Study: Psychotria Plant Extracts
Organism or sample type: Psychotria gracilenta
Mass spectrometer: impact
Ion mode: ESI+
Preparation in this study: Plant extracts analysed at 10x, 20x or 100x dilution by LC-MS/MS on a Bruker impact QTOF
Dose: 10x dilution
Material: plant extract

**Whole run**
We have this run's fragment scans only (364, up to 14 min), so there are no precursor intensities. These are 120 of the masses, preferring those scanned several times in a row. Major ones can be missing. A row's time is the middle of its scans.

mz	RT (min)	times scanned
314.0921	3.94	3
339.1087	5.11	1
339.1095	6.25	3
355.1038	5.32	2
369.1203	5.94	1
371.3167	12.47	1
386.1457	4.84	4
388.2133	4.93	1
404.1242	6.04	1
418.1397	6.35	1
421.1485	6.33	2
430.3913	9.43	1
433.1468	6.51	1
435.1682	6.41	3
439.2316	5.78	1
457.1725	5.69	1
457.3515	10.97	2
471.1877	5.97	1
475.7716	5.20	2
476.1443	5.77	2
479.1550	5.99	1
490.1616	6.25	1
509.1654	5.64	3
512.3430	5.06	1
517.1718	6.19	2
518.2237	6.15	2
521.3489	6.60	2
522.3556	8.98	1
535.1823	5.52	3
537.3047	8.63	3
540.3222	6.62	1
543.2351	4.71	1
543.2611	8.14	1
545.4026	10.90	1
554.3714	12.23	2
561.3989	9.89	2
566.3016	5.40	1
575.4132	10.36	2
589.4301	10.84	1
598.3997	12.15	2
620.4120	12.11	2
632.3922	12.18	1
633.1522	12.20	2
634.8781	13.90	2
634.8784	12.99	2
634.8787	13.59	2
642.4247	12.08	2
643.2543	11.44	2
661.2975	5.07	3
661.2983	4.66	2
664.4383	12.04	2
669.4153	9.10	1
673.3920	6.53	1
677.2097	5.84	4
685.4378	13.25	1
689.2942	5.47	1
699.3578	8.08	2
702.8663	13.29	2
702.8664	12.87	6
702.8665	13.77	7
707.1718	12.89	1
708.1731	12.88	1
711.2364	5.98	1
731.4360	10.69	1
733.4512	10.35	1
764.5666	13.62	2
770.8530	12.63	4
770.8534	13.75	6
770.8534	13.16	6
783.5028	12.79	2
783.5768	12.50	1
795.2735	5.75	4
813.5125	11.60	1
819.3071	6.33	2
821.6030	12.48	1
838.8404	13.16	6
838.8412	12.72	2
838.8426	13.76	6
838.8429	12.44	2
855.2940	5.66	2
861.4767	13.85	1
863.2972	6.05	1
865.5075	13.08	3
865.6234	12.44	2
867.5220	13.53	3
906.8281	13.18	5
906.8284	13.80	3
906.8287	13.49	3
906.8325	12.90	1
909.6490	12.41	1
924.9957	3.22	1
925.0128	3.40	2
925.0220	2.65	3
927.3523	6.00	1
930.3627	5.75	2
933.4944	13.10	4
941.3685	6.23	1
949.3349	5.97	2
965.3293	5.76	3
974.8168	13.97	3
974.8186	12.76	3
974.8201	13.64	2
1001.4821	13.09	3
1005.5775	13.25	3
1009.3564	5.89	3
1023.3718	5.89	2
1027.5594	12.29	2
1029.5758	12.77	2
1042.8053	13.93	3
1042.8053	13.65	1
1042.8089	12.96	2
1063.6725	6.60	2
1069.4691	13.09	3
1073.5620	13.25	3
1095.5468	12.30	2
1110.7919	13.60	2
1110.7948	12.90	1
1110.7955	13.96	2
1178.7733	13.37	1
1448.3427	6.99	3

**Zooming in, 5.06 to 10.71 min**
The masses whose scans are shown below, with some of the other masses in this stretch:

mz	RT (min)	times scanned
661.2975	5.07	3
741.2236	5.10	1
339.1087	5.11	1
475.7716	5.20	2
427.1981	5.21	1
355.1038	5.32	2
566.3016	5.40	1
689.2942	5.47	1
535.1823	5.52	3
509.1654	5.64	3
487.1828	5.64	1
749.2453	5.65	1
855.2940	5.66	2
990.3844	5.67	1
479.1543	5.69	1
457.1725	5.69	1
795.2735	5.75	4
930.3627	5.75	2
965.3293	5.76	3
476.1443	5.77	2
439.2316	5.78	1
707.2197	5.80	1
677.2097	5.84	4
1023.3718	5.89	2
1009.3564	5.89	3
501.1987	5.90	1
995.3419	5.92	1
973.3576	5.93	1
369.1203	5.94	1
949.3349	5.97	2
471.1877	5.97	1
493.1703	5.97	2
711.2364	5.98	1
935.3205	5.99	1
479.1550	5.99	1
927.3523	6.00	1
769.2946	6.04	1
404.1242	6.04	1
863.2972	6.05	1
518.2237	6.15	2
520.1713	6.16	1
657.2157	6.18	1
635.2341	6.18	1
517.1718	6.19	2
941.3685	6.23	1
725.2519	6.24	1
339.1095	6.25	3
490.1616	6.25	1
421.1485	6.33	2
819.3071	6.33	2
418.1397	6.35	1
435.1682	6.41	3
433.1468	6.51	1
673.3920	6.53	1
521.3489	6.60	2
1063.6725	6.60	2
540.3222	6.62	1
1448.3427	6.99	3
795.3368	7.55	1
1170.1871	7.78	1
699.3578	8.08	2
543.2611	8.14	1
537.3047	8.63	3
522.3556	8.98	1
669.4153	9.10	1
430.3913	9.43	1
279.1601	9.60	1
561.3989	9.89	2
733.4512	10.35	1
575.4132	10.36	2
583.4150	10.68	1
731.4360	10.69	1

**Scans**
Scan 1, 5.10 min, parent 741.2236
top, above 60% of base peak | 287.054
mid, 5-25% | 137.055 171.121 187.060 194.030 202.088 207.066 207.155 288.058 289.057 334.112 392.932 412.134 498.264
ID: Ion formula C33H41O19+; adduct and structure open.

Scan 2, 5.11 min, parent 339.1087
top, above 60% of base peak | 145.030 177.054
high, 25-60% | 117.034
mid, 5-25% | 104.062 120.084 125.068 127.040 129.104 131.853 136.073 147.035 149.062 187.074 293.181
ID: Best ion formula, uncertain: C16H19O8+. (p = 0.67).
Peak assignments: m/z 177.054 C10H9O3+ | m/z 127.040 C6H7O3+ | m/z 117.034 C8H5O+ | m/z 104.062 C8H8+•

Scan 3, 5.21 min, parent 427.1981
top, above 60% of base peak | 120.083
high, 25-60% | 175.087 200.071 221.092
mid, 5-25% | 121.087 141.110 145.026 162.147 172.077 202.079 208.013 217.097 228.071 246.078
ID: Best ion formula, uncertain: C22H27N4O5+.

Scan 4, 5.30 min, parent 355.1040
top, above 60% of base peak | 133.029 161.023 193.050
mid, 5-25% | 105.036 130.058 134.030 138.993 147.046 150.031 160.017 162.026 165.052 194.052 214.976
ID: C16H19O9+; most likely C16H18O9 as [M+H]+. No structure assigned. (p = 0.76).
Peak assignments: m/z 193.050 C10H9O4+ | m/z 161.023 C9H5O3+ | m/z 150.031 C8H6O3+• | m/z 133.029 C8H5O2+

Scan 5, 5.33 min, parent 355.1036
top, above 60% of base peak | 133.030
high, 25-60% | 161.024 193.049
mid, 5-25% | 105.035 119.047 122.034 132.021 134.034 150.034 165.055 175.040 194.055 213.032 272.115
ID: Ion formula C16H19O9+; adduct and structure open.

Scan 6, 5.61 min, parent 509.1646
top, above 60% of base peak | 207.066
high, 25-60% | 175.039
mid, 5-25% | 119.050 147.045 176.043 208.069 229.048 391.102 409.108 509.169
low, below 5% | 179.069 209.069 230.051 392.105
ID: C22H30NaO12+; most likely C22H30O12 as [M+Na]+. No structure assigned. (p = 0.96). Likely class: Cinnamic acids and derivatives.
Peak assignments: m/z 509.169 C22H30NaO12+ precursor | m/z 391.102 C19H19O9+ | m/z 229.048 C11H10NaO4+ | m/z 207.066 C11H11O4+ | m/z 175.039 C10H7O3+ | m/z 147.045 C9H7O2+ | m/z 119.050 C8H7O+

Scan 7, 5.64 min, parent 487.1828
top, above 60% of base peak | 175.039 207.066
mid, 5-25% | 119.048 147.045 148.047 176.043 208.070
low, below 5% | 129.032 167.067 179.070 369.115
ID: Appears at about the same time as scan 6, and the two masses fit one molecule, C22H30O12, as [M+Na]+ there and [M+H]+ here. That would make the ion C22H31O12+.
Peak assignments: m/z 207.066 C11H11O4+ | m/z 179.070 C10H11O3+ | m/z 175.039 C10H7O3+ | m/z 147.045 C9H7O2+

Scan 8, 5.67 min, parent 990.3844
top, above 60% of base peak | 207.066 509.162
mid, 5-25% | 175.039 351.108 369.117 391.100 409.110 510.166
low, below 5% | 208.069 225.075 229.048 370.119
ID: Appears at about the same time as scan 6, and the two masses fit one molecule, C22H30O12, as [M+Na]+ there and [2M+NH4]+ here. So this ion is probably C44H64NO24+.
Peak assignments: m/z 509.162 C34H23NO4+• | m/z 369.117 C17H21O9+ | m/z 351.108 C17H19O8+ | m/z 207.066 C11H11O4+ | m/z 175.039 C10H7O3+

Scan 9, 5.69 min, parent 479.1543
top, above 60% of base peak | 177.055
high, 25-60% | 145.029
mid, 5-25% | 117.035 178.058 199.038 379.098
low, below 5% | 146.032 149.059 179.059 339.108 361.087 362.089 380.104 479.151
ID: C21H28NaO11+; most likely C21H28O11 as [M+Na]+. No structure assigned. (p = 0.96).
Peak assignments: m/z 479.151 C21H28NaO11+ precursor | m/z 199.038 C12H7O3+ | m/z 177.055 C10H9O3+

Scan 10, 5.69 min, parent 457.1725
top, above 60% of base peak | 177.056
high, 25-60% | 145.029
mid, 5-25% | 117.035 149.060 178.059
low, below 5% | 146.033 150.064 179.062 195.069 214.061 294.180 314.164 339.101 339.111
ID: Appears at about the same time as scan 9, and together they fit one molecule, C21H28O11, as [M+Na]+ there and [M+H]+ here. The ion is then C21H29O11+.

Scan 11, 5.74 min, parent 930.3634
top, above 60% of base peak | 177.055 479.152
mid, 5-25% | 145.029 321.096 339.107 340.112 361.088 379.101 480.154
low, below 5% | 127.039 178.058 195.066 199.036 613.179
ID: Appears at about the same time as scan 9, and together they fit one molecule, C21H28O11, as [M+Na]+ there and [2M+NH4]+ here. So this ion is probably C42H60NO22+.
Peak assignments: m/z 479.152 C33H21NO3+• | m/z 339.107 C16H19O8+ | m/z 321.096 C16H17O7+ | m/z 195.066 C10H11O4+ | m/z 177.055 C10H9O3+ | m/z 145.029 C9H5O2+

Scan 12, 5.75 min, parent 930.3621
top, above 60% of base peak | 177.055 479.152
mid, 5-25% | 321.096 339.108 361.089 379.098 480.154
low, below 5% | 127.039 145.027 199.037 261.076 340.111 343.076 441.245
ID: Appears at about the same time as scan 9, and together they fit one molecule, C21H28O11, as [M+Na]+ there and [2M+NH4]+ here. The ion is then C42H60NO22+.
Peak assignments: m/z 479.152 C33H21NO3+• | m/z 339.108 C16H19O8+ | m/z 321.096 C16H17O7+ | m/z 177.055 C10H9O3+ | m/z 127.039 C6H7O3+

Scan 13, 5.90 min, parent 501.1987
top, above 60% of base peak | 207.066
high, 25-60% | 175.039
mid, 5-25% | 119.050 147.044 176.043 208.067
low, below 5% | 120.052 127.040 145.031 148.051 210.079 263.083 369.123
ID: Best ion formula, uncertain: C23H33O12+. (p = 0.66).
Peak assignments: m/z 207.066 C11H11O4+ | m/z 175.039 C10H7O3+ | m/z 147.044 C9H7O2+ | m/z 119.050 C8H7O+

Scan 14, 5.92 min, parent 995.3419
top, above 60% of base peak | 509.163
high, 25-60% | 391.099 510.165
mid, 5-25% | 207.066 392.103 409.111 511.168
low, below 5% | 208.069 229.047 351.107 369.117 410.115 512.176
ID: C44H60NaO24+; most likely C22H30O12 as [2M+Na]+. No structure assigned. Another ion of the same compound would help confirm this. (p = 0.89).
Peak assignments: m/z 509.163 C22H30NaO12+ | m/z 409.111 C17H22NaO10+ | m/z 391.099 C17H20NaO9+ | m/z 207.066 C11H11O4+

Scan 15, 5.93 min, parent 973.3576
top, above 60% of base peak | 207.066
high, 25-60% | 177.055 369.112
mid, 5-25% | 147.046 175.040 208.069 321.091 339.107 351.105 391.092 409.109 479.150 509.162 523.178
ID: Elutes with scan 14, and the two masses fit one molecule, C22H30O12, as [2M+Na]+ there and [2M+H]+ here. That would make the ion C44H61O24+.
Peak assignments: m/z 479.150 C30H23O6+ | m/z 369.112 C24H17O4+ | m/z 339.107 C16H19O8+ | m/z 321.091 C23H13O2+ | m/z 207.066 C11H11O4+ | m/z 177.055 C10H9O3+

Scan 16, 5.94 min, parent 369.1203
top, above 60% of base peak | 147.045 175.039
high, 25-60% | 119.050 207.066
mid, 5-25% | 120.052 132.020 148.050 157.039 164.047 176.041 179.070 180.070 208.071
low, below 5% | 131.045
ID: Best ion formula, uncertain: C17H21O9+. This scan alone may not settle the call. (p = 0.88).
Structure candidates for C17H22O10 [M+H-H2O]+, most likely first: COc1cc(C=CC(=O)OC2C(O)C(O)OC(CO)C2O)cc(OC)c1O: 0.05 | Sinapoylhexoside, COc1cc(C=CC(=O)OC2OC(CO)C(O)C(O)C2O)cc(OC)c1O: 0.04 | COc1cc(C=CC(=O)OCC2OC(O)C(O)C(O)C2O)cc(OC)c1O: 0.03 | not listed: 0.88
Peak assignments: m/z 207.066 C11H11O4+ | m/z 179.070 C10H11O3+ | m/z 175.039 C10H7O3+

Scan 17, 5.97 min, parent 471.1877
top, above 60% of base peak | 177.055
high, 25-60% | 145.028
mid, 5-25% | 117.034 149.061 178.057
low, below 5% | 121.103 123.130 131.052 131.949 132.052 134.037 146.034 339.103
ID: Best ion formula, uncertain: C22H31O11+. (p = 0.57).
Peak assignments: m/z 177.055 C10H9O3+ | m/z 149.061 C9H9O2+ | m/z 145.028 C9H5O2+ | m/z 117.034 C8H5O+

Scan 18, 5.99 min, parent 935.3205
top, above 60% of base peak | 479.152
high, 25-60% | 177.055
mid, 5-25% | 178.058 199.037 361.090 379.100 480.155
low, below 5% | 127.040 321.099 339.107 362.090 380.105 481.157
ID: Best ion formula, uncertain: C42H56NaO22+. (p = 0.51).
Peak assignments: m/z 479.152 C21H28NaO11+ | m/z 379.100 C16H20NaO9+ | m/z 361.090 C16H18NaO8+ | m/z 199.037 C10H8NaO3+ | m/z 177.055 C10H9O3+

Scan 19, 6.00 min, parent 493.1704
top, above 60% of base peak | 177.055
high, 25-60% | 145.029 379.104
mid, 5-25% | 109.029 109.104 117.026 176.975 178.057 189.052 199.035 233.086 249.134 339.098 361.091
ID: Best ion formula, uncertain: C24H29O11+. (p = 0.50).
Peak assignments: m/z 361.091 C18H17O8+ | m/z 249.134 C11H21O6+ | m/z 177.055 C10H9O3+ | m/z 145.029 C9H5O2+ | m/z 109.029 C6H5O2+

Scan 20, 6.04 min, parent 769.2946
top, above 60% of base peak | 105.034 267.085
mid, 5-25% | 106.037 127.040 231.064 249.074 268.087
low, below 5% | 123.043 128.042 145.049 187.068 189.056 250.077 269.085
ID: Best ion formula, uncertain: C36H49O18+.

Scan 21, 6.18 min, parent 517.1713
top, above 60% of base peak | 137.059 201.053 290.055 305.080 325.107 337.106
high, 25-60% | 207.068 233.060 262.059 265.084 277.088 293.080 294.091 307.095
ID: Ion formula C26H29O11+; adduct and structure open.

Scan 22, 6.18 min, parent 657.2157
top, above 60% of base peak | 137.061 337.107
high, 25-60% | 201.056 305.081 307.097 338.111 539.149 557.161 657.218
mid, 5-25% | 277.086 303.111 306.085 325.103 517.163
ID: Ion formula C31H38NaO14+; adduct and structure open. Another ion of the same compound would help confirm this. (p = 0.91).
Peak assignments: m/z 657.218 C31H38NaO14+ precursor | m/z 557.161 C26H30NaO12+ | m/z 337.107 C20H17O5+ | m/z 307.097 C19H15O4+ | m/z 305.081 C19H13O4+ | m/z 277.086 C18H13O3+

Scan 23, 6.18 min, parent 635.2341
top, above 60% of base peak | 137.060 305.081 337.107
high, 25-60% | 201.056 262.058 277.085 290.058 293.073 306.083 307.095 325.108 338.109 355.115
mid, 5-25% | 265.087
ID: Ion formula C31H39O14+; adduct and structure open.

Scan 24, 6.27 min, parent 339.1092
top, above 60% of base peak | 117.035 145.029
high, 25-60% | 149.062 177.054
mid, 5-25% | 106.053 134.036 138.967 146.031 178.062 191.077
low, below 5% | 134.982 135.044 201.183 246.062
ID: Best ion formula, uncertain: C16H19O8+. This scan alone may not settle the call. (p = 0.72).
Peak assignments: m/z 177.054 C10H9O3+ | m/z 145.029 C9H5O2+ | m/z 135.044 C8H7O2+ | m/z 134.036 C8H6O2+•

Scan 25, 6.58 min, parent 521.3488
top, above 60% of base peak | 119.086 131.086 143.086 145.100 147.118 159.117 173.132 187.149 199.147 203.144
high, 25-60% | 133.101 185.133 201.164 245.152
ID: C30H49O7+; most likely C30H48O7 as [M+H]+. No structure assigned. (p = 0.90). Likely class: Prenol lipids.
Peak assignments: m/z 201.164 C15H21+ | m/z 187.149 C14H19+ | m/z 185.133 C14H17+ | m/z 173.132 C13H17+ | m/z 159.117 C12H15+ | m/z 147.118 C11H15+ | m/z 145.100 C11H13+ | m/z 143.086 C11H11+ | m/z 133.101 C10H13+ | m/z 131.086 C10H11+ | m/z 119.086 C9H11+

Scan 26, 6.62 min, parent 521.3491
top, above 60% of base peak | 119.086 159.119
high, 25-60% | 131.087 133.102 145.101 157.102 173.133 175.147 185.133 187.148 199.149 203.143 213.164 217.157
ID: C30H49O7+; most likely C30H48O7 as [M+H]+. No structure assigned. (p = 0.89). Likely class: Prenol lipids.
Peak assignments: m/z 213.164 C16H21+ | m/z 203.143 C14H19O+ | m/z 187.148 C14H19+ | m/z 185.133 C14H17+ | m/z 175.147 C13H19+ | m/z 173.133 C13H17+ | m/z 145.101 C11H13+ | m/z 133.102 C10H13+ | m/z 119.086 C9H11+

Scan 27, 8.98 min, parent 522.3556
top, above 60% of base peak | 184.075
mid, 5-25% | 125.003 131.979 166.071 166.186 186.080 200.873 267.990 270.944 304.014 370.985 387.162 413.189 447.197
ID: Ion formula C26H53NO7P+; adduct and structure open. (p = 0.98). Likely class: Glycerophospholipids.
Peak assignments: m/z 184.075 C12H10NO+

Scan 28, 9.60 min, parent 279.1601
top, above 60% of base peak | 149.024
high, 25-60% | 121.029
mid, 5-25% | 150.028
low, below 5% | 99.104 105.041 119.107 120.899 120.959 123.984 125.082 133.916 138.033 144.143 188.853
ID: C16H23O4+; most likely C16H22O4 as [M+H]+. No structure assigned. (p = 0.87).
Peak assignments: m/z 149.024 C8H5O3+ | m/z 121.029 C7H5O2+

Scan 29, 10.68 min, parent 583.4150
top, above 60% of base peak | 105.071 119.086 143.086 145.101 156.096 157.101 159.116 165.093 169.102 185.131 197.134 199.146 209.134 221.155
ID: Ion formula C40H55O3+; adduct and structure open.

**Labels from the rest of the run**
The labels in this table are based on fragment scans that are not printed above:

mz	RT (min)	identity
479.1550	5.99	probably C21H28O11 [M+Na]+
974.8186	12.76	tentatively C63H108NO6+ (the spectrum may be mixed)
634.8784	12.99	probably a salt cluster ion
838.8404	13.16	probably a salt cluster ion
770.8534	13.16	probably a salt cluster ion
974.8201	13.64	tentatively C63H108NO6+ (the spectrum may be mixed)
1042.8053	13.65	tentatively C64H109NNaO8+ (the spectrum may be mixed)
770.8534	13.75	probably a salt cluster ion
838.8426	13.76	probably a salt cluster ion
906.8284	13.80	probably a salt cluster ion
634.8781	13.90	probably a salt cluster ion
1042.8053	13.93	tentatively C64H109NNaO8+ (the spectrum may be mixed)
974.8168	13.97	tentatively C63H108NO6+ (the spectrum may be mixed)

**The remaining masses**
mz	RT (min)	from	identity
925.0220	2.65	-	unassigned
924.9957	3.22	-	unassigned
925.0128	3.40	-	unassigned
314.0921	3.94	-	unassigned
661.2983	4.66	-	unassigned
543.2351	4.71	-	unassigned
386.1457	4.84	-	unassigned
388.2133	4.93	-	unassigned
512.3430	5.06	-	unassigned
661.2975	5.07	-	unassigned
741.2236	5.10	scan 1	probably C33H41O19+
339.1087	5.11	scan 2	tentatively C16H19O8+
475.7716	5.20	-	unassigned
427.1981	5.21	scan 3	tentatively C22H27N4O5+
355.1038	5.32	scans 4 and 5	probably C16H18O9 [M+H]+
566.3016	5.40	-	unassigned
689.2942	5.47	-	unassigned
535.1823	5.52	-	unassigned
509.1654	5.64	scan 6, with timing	probably [M+Na]+ of the molecule that gives 487.1828 (C22H30O12)
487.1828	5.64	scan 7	probably C22H30O12 [M+H]+
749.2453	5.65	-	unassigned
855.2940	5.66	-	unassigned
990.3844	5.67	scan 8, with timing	probably [2M+NH4]+ of the molecule that gives 487.1828 (C22H30O12)
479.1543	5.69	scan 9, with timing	probably [M+Na]+ of the molecule that gives 457.1725 (C21H28O11)
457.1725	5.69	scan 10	probably C21H28O11 [M+H]+
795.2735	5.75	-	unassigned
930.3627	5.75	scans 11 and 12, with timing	probably [2M+NH4]+ of the molecule that gives 457.1725 (C21H28O11)
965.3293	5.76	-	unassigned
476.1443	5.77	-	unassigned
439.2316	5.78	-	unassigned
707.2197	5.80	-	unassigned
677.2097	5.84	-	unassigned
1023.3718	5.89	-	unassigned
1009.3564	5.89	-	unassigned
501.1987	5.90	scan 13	tentatively C23H33O12+
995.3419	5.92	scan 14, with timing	probably [2M+Na]+ of the molecule that gives 973.3576 (C22H30O12)
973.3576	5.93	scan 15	probably C22H30O12 [2M+H]+
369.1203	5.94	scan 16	tentatively C17H21O9+
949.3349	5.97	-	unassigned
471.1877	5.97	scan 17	tentatively C22H31O11+
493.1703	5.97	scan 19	tentatively C24H29O11+
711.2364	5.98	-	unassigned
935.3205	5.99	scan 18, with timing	probably [2M+Na]+ of the molecule that gives 479.1550 (C21H28O11)
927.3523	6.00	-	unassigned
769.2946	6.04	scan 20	tentatively C36H49O18+
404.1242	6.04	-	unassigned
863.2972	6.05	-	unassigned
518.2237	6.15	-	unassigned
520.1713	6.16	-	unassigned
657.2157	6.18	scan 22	probably C31H38NaO14+
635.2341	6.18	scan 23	probably C31H39O14+
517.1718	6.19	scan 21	probably C26H29O11+
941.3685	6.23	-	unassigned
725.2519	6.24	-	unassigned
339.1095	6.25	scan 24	tentatively C16H19O8+
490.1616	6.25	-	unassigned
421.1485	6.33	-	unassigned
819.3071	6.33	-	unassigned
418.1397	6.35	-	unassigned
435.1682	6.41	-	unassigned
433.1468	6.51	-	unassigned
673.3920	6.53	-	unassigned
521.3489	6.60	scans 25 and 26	probably C30H48O7 [M+H]+
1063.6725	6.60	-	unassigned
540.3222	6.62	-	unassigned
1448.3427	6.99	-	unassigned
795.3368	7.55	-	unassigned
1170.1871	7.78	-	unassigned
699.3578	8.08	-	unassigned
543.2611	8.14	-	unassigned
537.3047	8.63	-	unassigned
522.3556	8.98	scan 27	C26H53NO7P+
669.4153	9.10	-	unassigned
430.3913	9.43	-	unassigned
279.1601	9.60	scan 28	probably C16H22O4 [M+H]+
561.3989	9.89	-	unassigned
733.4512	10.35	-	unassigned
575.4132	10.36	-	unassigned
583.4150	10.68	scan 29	probably C40H55O3+
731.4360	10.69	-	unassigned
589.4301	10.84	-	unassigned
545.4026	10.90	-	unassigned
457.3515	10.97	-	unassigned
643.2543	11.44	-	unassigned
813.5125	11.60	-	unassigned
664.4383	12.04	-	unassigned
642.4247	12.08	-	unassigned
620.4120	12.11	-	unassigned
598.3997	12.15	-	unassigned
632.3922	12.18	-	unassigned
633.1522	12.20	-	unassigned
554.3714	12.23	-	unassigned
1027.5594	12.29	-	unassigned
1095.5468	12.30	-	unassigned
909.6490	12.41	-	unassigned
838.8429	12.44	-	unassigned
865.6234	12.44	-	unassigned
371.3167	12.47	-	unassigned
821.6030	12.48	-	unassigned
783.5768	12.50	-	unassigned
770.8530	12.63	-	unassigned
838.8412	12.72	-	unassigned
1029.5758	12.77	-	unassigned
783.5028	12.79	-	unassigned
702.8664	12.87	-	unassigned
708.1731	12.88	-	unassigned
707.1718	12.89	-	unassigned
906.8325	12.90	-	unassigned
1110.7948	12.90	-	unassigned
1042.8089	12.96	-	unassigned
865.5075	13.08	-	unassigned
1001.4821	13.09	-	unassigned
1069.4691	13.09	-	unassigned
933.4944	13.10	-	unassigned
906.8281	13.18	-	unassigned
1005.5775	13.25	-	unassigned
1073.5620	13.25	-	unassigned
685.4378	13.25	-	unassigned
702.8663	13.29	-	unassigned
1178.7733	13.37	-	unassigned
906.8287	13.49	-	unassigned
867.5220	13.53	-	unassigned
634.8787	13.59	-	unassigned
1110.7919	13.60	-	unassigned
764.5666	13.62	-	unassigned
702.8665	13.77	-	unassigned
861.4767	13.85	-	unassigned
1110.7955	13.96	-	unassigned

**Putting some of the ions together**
- At 5.64 min, 3 masses probably come from one molecule, C22H30O12: 487.1828 [M+H]+, 509.1654 [M+Na]+ and 990.3844 [2M+NH4]+.
- At 5.69 min, 3 masses probably come from one molecule, C21H28O11: 457.1725 [M+H]+, 479.1543 [M+Na]+ and 930.3627 [2M+NH4]+.
- At 5.93 min, 2 masses probably come from one molecule, C22H30O12: 973.3576 [2M+H]+ and 995.3419 [2M+Na]+.
- At 5.99 min, 2 masses probably come from one molecule, C21H28O11: 479.1550 [M+Na]+ and 935.3205 [2M+Na]+.